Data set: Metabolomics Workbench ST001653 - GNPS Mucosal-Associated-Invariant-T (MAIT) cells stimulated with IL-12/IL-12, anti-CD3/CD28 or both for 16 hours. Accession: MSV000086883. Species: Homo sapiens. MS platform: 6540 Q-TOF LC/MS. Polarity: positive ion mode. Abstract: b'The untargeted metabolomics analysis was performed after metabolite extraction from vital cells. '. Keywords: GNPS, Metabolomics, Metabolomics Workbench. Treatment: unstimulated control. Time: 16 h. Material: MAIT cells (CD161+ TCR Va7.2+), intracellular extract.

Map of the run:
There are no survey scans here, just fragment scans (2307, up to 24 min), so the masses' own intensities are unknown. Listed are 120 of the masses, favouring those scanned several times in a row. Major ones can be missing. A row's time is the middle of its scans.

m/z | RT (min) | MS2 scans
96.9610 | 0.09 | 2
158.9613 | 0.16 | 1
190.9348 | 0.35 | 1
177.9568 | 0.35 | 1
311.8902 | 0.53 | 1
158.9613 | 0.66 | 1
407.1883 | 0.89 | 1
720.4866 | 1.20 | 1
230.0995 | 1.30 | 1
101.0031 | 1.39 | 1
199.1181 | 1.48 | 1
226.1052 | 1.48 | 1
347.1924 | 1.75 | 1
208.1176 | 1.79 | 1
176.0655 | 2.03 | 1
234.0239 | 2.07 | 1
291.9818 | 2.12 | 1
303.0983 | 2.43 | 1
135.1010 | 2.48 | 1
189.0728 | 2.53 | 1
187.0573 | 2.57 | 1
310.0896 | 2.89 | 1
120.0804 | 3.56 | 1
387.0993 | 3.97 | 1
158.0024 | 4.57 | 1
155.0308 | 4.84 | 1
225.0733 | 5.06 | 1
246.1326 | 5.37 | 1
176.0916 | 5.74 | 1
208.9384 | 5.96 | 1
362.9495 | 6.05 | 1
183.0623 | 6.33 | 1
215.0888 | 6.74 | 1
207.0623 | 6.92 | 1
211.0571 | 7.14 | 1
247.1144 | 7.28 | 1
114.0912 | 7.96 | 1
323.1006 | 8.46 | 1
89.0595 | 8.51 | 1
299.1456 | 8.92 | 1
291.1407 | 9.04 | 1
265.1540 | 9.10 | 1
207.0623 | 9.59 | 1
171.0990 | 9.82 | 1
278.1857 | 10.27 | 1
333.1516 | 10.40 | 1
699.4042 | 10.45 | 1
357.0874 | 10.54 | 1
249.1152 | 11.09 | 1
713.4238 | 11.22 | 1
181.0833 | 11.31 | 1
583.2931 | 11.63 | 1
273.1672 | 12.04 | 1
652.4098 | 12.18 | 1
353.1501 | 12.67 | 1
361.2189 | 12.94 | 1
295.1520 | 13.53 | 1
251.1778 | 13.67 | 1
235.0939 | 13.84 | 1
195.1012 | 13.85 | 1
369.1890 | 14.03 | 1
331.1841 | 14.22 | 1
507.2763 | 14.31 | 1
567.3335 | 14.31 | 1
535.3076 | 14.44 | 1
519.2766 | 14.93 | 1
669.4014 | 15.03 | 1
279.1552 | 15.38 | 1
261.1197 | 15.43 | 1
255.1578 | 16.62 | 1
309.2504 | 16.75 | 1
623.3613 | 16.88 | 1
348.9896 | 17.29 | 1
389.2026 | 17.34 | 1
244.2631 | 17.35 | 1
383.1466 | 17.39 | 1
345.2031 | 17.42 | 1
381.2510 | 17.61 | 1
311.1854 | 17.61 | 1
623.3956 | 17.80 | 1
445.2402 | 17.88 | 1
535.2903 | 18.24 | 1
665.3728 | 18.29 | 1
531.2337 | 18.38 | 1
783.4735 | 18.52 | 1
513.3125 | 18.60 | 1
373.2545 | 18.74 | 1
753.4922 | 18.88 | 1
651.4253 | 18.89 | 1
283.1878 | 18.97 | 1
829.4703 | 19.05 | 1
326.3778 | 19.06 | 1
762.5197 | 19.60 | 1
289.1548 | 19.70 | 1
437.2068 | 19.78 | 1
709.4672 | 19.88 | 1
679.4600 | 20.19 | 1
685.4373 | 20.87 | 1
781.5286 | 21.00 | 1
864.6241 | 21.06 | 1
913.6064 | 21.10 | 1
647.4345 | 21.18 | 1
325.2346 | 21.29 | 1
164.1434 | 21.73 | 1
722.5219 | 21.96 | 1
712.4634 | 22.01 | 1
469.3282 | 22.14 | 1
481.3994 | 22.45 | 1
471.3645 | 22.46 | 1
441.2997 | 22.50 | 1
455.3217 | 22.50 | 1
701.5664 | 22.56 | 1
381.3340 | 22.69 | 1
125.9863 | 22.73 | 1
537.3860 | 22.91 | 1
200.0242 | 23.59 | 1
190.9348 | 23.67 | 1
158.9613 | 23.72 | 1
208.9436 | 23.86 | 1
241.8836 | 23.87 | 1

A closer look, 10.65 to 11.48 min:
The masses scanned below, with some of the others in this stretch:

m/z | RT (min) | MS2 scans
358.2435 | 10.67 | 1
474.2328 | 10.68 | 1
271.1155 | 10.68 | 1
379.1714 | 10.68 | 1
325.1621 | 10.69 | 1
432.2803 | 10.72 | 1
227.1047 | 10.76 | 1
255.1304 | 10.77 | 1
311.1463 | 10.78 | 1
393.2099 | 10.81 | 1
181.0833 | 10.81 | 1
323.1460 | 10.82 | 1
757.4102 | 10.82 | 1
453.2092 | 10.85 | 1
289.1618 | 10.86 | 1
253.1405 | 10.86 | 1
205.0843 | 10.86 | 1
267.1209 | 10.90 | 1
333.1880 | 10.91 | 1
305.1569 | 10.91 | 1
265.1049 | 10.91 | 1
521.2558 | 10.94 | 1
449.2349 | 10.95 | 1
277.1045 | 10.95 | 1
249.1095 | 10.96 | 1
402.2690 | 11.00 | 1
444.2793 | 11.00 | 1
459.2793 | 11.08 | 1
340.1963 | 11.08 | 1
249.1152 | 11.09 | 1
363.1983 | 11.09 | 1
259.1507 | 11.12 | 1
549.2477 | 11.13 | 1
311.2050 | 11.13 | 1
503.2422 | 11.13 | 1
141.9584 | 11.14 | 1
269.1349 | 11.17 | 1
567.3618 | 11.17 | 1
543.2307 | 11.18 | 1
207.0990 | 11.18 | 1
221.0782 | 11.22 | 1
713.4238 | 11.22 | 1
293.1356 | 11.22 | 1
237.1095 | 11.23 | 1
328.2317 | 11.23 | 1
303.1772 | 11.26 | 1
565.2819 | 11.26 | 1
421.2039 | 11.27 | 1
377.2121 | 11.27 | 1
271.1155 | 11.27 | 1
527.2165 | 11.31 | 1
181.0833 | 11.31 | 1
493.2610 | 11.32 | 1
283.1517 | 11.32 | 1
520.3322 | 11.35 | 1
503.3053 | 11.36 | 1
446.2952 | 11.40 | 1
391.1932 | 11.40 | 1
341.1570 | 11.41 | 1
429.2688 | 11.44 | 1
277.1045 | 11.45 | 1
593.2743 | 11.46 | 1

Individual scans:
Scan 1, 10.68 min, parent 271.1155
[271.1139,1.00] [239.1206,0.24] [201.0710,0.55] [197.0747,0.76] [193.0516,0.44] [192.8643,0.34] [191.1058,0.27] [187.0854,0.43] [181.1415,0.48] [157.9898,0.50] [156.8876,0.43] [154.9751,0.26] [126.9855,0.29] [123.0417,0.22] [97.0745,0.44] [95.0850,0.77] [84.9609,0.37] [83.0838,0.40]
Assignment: Low-mass fragments fit 95.0850 C7H11+. Formula: undetermined. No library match.

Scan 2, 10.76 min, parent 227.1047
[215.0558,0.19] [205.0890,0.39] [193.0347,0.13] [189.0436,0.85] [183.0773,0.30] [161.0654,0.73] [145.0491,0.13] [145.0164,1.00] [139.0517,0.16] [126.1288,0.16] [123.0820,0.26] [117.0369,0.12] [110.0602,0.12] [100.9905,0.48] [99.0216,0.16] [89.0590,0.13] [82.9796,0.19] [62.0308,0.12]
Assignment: Low-mass fragments fit 110.0602 C6H8NO+, 89.0590 C4H9O2+. Formula: undetermined. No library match.

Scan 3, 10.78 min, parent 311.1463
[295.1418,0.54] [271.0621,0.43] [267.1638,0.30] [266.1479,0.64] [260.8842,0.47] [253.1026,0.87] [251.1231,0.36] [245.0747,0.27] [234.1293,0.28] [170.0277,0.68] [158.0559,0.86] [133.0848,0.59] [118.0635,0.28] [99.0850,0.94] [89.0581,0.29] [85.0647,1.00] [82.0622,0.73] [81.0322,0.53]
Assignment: Low-mass fragments fit 85.0647 C5H9O+. Formula: undetermined. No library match.

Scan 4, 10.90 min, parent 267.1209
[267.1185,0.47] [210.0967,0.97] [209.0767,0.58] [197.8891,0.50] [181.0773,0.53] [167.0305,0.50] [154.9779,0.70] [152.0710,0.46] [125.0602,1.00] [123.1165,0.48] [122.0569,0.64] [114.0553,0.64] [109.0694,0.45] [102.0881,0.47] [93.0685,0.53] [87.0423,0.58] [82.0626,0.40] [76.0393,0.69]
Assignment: Low-mass fragments fit 125.0602 C7H9O2+, 123.1165 C9H15+, 114.0553 C5H8NO2+, 76.0393 C2H6NO2+. Formula: undetermined. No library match.

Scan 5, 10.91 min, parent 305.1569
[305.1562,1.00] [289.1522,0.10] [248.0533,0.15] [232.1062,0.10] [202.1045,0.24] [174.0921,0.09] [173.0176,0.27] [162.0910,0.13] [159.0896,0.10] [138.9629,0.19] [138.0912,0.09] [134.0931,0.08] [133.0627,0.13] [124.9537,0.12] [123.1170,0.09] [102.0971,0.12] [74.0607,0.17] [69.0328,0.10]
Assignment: Low-mass fragments fit 138.0912 C8H12NO+, 123.1170 C9H15+, 74.0607 C3H8NO+. Formula: undetermined. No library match.

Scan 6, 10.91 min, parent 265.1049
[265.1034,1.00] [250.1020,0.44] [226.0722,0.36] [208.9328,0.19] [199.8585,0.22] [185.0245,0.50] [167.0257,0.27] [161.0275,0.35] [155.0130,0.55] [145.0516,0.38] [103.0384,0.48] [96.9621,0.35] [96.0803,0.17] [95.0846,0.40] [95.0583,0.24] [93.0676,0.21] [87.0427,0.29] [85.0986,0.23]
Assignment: Low-mass fragments fit 103.0384 C4H7O3+, 96.0803 C6H10N+, 95.0846 C7H11+. Formula: undetermined. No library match.

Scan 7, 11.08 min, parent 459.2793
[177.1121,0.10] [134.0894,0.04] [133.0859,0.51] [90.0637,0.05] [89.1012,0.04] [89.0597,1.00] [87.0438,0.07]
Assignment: [M+H]+ of C20H42O11: decaethylene glycol, OCCOCCOCCOCCOCCOCCOCCOCCOCCOCCO. Estimated probability 0.90. Class: Organooxygen compounds.
Structure candidates for C20H42O11 [M+H]+, most likely first:
- decaethylene glycol, OCCOCCOCCOCCOCCOCCOCCOCCOCCOCCO (0.90)
- other (0.10)
Annotated peaks:
- 177.1121: C8H17O4+ (piece *CCOCCOCCOCCO)
- 133.0859: C6H13O3+ (piece *CCOCCOCCO)
- 89.0597: C4H9O2+ (piece *CCOCCO)
- 87.0438: C4H7O2+

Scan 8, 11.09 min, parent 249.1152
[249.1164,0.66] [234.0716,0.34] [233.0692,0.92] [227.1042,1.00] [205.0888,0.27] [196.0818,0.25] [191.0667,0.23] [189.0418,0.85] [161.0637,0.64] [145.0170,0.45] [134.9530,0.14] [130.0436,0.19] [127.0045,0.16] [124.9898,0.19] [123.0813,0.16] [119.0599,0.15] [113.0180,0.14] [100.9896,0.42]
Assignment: Low-mass fragments fit 119.0599 C7H7N2+. Formula: undetermined. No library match.

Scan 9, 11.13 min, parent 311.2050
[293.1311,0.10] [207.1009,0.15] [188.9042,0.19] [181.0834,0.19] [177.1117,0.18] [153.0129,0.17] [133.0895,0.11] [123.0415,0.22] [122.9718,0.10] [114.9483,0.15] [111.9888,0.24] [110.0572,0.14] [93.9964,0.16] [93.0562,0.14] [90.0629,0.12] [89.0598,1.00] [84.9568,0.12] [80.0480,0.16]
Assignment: Low-mass fragments fit 89.0598 C4H9O2+. Possible markers: 89.0598 (polyethylene glycol unit). Formula: undetermined. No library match.

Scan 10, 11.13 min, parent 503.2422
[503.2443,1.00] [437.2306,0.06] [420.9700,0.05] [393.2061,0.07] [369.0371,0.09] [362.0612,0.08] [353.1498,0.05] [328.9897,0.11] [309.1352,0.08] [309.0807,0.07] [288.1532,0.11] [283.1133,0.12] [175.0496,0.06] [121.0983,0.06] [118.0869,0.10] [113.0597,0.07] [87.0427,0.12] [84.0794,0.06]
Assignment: Elutes with scan 7, and together they fit one molecule, C20H42O11, as [M+H]+ there and [M+2Na-H]+ here. Without that clue: Low-mass fragments fit 118.0869 C5H12NO2+, 113.0597 C6H9O2+. Formula: undetermined. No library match.

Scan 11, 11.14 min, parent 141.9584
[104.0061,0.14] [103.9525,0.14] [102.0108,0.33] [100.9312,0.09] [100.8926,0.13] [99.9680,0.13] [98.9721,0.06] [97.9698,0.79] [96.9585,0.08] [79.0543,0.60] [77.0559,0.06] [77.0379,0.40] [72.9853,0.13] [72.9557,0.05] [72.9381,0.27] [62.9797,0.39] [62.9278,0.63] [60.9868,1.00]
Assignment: Likely inorganic or metal-containing ion. Estimated probability 0.65.

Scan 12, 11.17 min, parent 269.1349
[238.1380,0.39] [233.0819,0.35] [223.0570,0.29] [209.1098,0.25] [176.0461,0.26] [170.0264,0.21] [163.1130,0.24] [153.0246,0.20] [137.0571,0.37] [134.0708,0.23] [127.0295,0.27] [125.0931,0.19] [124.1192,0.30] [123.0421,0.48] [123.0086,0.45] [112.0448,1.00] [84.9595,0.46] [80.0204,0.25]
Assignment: Low-mass fragments fit 134.0708 C7H8N3+. Formula: undetermined. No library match.

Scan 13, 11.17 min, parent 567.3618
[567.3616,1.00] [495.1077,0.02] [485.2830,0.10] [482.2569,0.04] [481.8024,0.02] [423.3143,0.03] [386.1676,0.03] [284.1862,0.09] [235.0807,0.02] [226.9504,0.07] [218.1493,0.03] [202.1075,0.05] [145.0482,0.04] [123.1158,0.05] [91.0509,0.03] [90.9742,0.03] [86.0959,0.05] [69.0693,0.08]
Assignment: Possibly a dimer of the ion at 284.1862. Low-mass fragments fit 123.1158 C9H15+, 86.0959 C5H12N+, 69.0693 C5H9+. Possible markers: 86.0959 (leucine or isoleucine immonium). Formula: undetermined. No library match.

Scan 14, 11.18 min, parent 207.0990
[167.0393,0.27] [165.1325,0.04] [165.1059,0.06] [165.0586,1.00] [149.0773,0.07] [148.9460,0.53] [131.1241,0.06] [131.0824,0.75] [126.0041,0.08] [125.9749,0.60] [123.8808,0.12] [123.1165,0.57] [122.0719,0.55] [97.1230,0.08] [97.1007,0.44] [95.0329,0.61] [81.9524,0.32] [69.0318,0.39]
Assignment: Low-mass fragments fit 123.1165 C9H15+, 97.1007 C7H13+. Formula: undetermined. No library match.

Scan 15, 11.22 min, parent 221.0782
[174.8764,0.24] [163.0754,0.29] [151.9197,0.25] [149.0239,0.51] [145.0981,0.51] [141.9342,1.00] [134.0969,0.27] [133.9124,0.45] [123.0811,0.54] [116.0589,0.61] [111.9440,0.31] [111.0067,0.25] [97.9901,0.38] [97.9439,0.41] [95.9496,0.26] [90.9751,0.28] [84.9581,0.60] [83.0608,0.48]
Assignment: Low-mass fragments fit 123.0811 C8H11O+, 111.0067 C5H3O3+, 83.0608 C4H7N2+. Formula: undetermined. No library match.

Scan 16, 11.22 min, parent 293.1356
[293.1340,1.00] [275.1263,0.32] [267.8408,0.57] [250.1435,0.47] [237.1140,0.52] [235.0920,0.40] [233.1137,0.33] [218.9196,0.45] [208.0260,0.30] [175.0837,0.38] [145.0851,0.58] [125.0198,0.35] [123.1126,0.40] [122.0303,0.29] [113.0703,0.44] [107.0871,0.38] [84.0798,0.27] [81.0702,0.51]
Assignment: Losses from the precursor: C2H4O2 to 233.1137. Low-mass fragments fit 113.0703 C5H9N2O+, 84.0798 C5H10N+, 81.0702 C6H9+. Possible markers: 84.0798 (lysine or pipecolate immonium). Formula: undetermined. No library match.

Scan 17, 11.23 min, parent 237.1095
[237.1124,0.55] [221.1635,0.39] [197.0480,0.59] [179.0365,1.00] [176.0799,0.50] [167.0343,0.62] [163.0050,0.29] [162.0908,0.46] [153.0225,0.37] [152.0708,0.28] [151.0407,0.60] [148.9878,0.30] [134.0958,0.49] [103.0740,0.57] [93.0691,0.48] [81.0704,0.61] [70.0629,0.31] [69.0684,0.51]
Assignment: Low-mass fragments fit 134.0958 C9H12N+, 93.0691 C7H9+, 81.0704 C6H9+. Formula: undetermined. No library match.

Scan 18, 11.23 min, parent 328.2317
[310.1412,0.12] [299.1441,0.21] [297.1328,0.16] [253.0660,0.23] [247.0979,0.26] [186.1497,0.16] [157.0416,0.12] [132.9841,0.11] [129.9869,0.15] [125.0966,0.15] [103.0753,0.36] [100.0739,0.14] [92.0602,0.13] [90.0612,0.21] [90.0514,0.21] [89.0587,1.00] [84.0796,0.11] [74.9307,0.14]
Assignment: Ion formula probably C14H34NO7+. This spectrum alone may not be enough to confirm it.

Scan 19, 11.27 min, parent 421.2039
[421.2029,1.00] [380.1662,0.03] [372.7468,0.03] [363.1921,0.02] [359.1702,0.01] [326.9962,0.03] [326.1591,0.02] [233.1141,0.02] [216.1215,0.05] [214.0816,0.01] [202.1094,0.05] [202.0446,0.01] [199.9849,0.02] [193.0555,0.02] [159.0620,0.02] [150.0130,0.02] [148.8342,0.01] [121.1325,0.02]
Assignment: Ion formula probably C17H34NaO10+. Another ion of the same compound would help confirm this.

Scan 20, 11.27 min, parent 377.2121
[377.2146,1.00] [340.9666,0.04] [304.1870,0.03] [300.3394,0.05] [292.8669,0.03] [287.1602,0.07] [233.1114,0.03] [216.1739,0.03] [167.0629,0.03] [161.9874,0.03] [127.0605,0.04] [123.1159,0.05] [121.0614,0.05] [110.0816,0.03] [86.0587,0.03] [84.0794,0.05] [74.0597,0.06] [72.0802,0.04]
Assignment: Low-mass fragments fit 123.1159 C9H15+, 74.0597 C3H8NO+, 72.0802 C4H10N+. Formula: undetermined. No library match.

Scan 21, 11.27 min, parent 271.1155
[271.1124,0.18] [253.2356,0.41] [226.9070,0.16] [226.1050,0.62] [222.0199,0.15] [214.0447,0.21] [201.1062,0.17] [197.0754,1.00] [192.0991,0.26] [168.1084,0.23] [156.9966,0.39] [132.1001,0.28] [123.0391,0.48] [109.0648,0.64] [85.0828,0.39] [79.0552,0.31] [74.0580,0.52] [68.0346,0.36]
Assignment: Low-mass fragments fit 109.0648 C7H9O+. Formula: undetermined. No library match.

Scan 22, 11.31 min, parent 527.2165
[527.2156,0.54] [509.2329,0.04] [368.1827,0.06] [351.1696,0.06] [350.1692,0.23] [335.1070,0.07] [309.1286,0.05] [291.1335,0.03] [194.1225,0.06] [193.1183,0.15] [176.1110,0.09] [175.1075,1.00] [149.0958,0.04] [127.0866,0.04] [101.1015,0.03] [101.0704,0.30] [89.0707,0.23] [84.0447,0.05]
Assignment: Low-mass fragments fit 101.0704 C4H9N2O+, 89.0707 C3H9N2O+. Formula candidates: C23H35N4O8S+ 0.20; C29H30F3N2O4+ 0.11. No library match.

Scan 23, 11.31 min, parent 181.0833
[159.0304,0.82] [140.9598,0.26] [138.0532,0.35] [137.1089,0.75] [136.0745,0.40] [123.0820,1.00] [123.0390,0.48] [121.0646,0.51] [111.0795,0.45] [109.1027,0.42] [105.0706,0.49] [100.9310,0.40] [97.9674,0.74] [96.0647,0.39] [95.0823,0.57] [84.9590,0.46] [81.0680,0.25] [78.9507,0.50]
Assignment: Losses from the precursor: C3H2O3 to 95.0823. Formula: undetermined. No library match.

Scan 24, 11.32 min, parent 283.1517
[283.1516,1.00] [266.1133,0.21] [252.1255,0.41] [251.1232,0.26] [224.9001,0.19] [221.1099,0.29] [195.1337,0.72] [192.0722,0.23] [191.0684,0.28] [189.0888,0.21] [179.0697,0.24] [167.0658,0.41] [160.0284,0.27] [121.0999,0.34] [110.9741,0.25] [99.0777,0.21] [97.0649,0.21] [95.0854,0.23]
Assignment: Losses from the precursor: C6H10O5 to 121.0999. Low-mass fragments fit 97.0649 C6H9O+, 95.0854 C7H11+. Formula: undetermined. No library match.

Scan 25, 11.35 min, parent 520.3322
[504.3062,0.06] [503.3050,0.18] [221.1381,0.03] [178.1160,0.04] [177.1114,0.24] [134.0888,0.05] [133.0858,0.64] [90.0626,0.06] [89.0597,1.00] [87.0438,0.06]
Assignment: Level 2: undecaethylene glycol | C22H46O12 | [M+NH4]+ | OCCOCCOCCOCCOCCOCCOCCOCCOCCOCCOCCO. (Organic oxygen compounds > Organooxygen compounds).
Annotated peaks:
- 503.3050: C22H47O12+ loss of NH3
- 221.1381: C10H21O5+ (piece *CCOCCOCCOCCOCCO)
- 177.1114: C8H17O4+ (piece *CCOCCOCCOCCO)
- 133.0858: C6H13O3+ (piece *CCOCCOCCO)
- 89.0597: C4H9O2+ (piece *CCOCCO)
- 87.0438: C4H7O2+

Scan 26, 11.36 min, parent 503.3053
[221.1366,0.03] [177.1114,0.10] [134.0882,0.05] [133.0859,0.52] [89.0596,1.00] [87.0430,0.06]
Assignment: Appears at about the same time as scan 25, and together they fit one molecule, C22H46O12, as [M+NH4]+ there and [M+H]+ here. C22H46O12, seen as [M+H]+. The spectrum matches undecaethylene glycol, OCCOCCOCCOCCOCCOCCOCCOCCOCCOCCOCCO (MSI level 2). (Organooxygen compounds).
Annotated peaks:
- 221.1366: C10H21O5+ (piece *CCOCCOCCOCCOCCO)
- 177.1114: C8H17O4+ (piece *CCOCCOCCOCCO)
- 133.0859: C6H13O3+ (piece *CCOCCOCCO)
- 89.0596: C4H9O2+ (piece *CCOCCO)
- 87.0430: C4H7O2+

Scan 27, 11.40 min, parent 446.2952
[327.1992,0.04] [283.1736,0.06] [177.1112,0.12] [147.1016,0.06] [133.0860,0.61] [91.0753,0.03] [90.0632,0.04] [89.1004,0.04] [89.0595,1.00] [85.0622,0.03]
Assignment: Ion C19H44NO10+, likely [M+NH4]+ of C19H40O10; structure open. Estimated probability 0.98. Class: Organooxygen compounds.
Structure candidates for C19H40O10 [M+NH4]+, most likely first:
- CC(O)COCCOCCOCCOCCOCCOCCOCCOCCO (0.27)
- CC(CO)OCCOCCOCCOCCOCCOCCOCCOCCO (in silico) (0.09)
- nonaethylene glycol monomethyl ether, COCCOCCOCCOCCOCCOCCOCCOCCOCCO (0.07)
- OCCCOCCOCCOCCOCCOCCOCCOCCOCCO (in silico) (0.04)
- other (0.53)
Annotated peaks:
- 327.1992: C14H31O8+
- 283.1736: C12H27O7+
- 177.1112: C8H17O4+
- 147.1016: C7H15O3+
- 133.0860: C6H13O3+
- 89.0595: C4H9O2+

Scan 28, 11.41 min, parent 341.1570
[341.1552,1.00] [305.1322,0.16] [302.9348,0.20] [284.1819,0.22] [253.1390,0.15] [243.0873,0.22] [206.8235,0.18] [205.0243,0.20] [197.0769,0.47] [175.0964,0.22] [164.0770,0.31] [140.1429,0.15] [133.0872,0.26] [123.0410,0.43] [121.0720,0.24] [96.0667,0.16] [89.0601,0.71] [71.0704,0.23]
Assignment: Low-mass fragments fit 140.1429 C9H18N+, 89.0601 C4H9O2+. Possible markers: 89.0601 (polyethylene glycol unit). Formula: undetermined. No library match.

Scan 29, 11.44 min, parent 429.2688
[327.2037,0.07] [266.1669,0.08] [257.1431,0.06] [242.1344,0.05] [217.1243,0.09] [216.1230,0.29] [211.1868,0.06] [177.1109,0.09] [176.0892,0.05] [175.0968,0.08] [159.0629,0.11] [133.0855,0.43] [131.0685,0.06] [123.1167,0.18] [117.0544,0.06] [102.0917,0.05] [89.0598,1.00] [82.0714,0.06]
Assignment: Comes out with scan 27, and together they fit one molecule, C19H40O10, as [M+NH4]+ there and [M+H]+ here. So this ion is probably C19H41O10+.
Annotated peaks:
- 177.1109: C8H17O4+
- 175.0968: C8H15O4+
- 133.0855: C6H13O3+
- 123.1167: C9H15+
- 117.0544: C5H9O3+
- 89.0598: C4H9O2+

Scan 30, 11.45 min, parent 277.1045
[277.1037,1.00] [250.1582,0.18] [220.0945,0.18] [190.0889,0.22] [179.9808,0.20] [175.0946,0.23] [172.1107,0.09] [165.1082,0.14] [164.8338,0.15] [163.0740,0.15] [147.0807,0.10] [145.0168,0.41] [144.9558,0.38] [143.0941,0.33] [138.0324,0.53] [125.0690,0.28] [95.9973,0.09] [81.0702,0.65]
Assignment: Ion formula probably C13H18NaO5+. This scan alone may not settle the call.

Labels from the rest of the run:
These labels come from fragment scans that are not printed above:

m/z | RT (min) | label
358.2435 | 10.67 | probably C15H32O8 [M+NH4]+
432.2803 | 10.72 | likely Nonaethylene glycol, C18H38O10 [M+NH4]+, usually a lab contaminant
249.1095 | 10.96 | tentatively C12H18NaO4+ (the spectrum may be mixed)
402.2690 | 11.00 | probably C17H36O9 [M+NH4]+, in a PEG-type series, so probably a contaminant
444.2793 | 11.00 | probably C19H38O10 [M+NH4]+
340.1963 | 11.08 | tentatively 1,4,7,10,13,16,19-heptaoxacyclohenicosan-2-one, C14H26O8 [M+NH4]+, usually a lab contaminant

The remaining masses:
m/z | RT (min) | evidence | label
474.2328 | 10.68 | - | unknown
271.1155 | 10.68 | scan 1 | unknown
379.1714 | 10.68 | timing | probably [M+K]+ of the molecule that gives 358.2435 (C15H32O8)
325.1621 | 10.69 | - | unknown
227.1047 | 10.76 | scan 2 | unknown
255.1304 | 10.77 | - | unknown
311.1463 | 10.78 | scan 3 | unknown
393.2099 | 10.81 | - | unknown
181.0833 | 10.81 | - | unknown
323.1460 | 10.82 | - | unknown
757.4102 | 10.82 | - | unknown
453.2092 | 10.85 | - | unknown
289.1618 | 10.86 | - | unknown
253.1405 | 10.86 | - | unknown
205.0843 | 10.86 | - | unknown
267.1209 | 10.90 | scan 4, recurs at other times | unknown (perhaps background, or a peak's tail)
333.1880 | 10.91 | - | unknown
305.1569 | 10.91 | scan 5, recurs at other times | unknown (perhaps background, or a peak's tail)
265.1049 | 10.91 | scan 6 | unknown
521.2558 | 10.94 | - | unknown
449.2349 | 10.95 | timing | probably [M+Na]+ of the molecule that gives 444.2793 (C19H38O10)
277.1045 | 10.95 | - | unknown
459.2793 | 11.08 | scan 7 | decaethylene glycol, C20H42O11 [M+H]+, usually a lab contaminant
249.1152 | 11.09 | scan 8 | unknown
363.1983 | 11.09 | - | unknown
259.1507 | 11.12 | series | probably an ethoxylated polymer, in a series with steps of C2H4O
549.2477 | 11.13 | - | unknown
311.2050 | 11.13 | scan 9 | unknown
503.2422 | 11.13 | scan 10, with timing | probably [M+2Na-H]+ of the molecule that gives 459.2793 (decaethylene glycol), usually a lab contaminant
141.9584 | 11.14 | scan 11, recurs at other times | probably an inorganic or metal-containing ion (perhaps background, or a peak's tail)
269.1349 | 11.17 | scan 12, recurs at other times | unknown (perhaps background, or a peak's tail)
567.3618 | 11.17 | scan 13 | unknown
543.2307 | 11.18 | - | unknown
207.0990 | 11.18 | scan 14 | unknown
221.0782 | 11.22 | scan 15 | unknown
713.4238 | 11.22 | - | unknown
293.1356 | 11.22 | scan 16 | unknown
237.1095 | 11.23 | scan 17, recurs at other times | unknown (perhaps background, or a peak's tail)
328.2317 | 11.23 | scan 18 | tentatively C14H34NO7+
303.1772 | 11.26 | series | probably an ethoxylated polymer, in a series with steps of C2H4O
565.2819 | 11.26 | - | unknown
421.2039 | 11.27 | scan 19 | tentatively C17H34NaO10+
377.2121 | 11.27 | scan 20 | unknown
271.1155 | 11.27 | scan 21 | unknown
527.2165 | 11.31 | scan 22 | unknown
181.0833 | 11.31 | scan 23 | unknown
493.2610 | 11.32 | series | probably an ethoxylated polymer, in a series with steps of C2H4O
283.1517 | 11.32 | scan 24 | unknown
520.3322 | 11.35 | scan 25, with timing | probably [M+NH4]+ of the molecule that gives 503.3053 (putatively undecaethylene glycol), usually a lab contaminant
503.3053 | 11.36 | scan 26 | putatively undecaethylene glycol, C22H46O12 [M+H]+, usually a lab contaminant
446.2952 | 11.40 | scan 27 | probably C19H40O10 [M+NH4]+, in a PEG-type series, so probably a contaminant
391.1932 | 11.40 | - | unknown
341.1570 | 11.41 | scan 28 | unknown
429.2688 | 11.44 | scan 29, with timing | probably [M+H]+ of the molecule that gives 446.2952 (C19H40O10), in a PEG-type series, so probably a contaminant
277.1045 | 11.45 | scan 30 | tentatively C13H18NaO5+
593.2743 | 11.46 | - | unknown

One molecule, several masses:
- At 10.67 min, 2 masses probably come from one molecule, C15H32O8: 358.2435 [M+NH4]+ and 379.1714 [M+K]+.
- At 11.00 min, 2 masses probably come from one molecule, C19H38O10: 444.2793 [M+NH4]+ and 449.2349 [M+Na]+.
- At 11.08 min, 2 masses probably come from one molecule, decaethylene glycol (C20H42O11), usually a lab contaminant: 459.2793 [M+H]+ and 503.2422 [M+2Na-H]+.
- At 11.36 min, 2 masses probably come from one molecule, putatively undecaethylene glycol (C22H46O12), usually a lab contaminant: 503.3053 [M+H]+ and 520.3322 [M+NH4]+.
- At 11.40 min, 2 masses probably come from one molecule, C19H40O10, in a PEG-type series, so probably a contaminant: 446.2952 [M+NH4]+ and 429.2688 [M+H]+.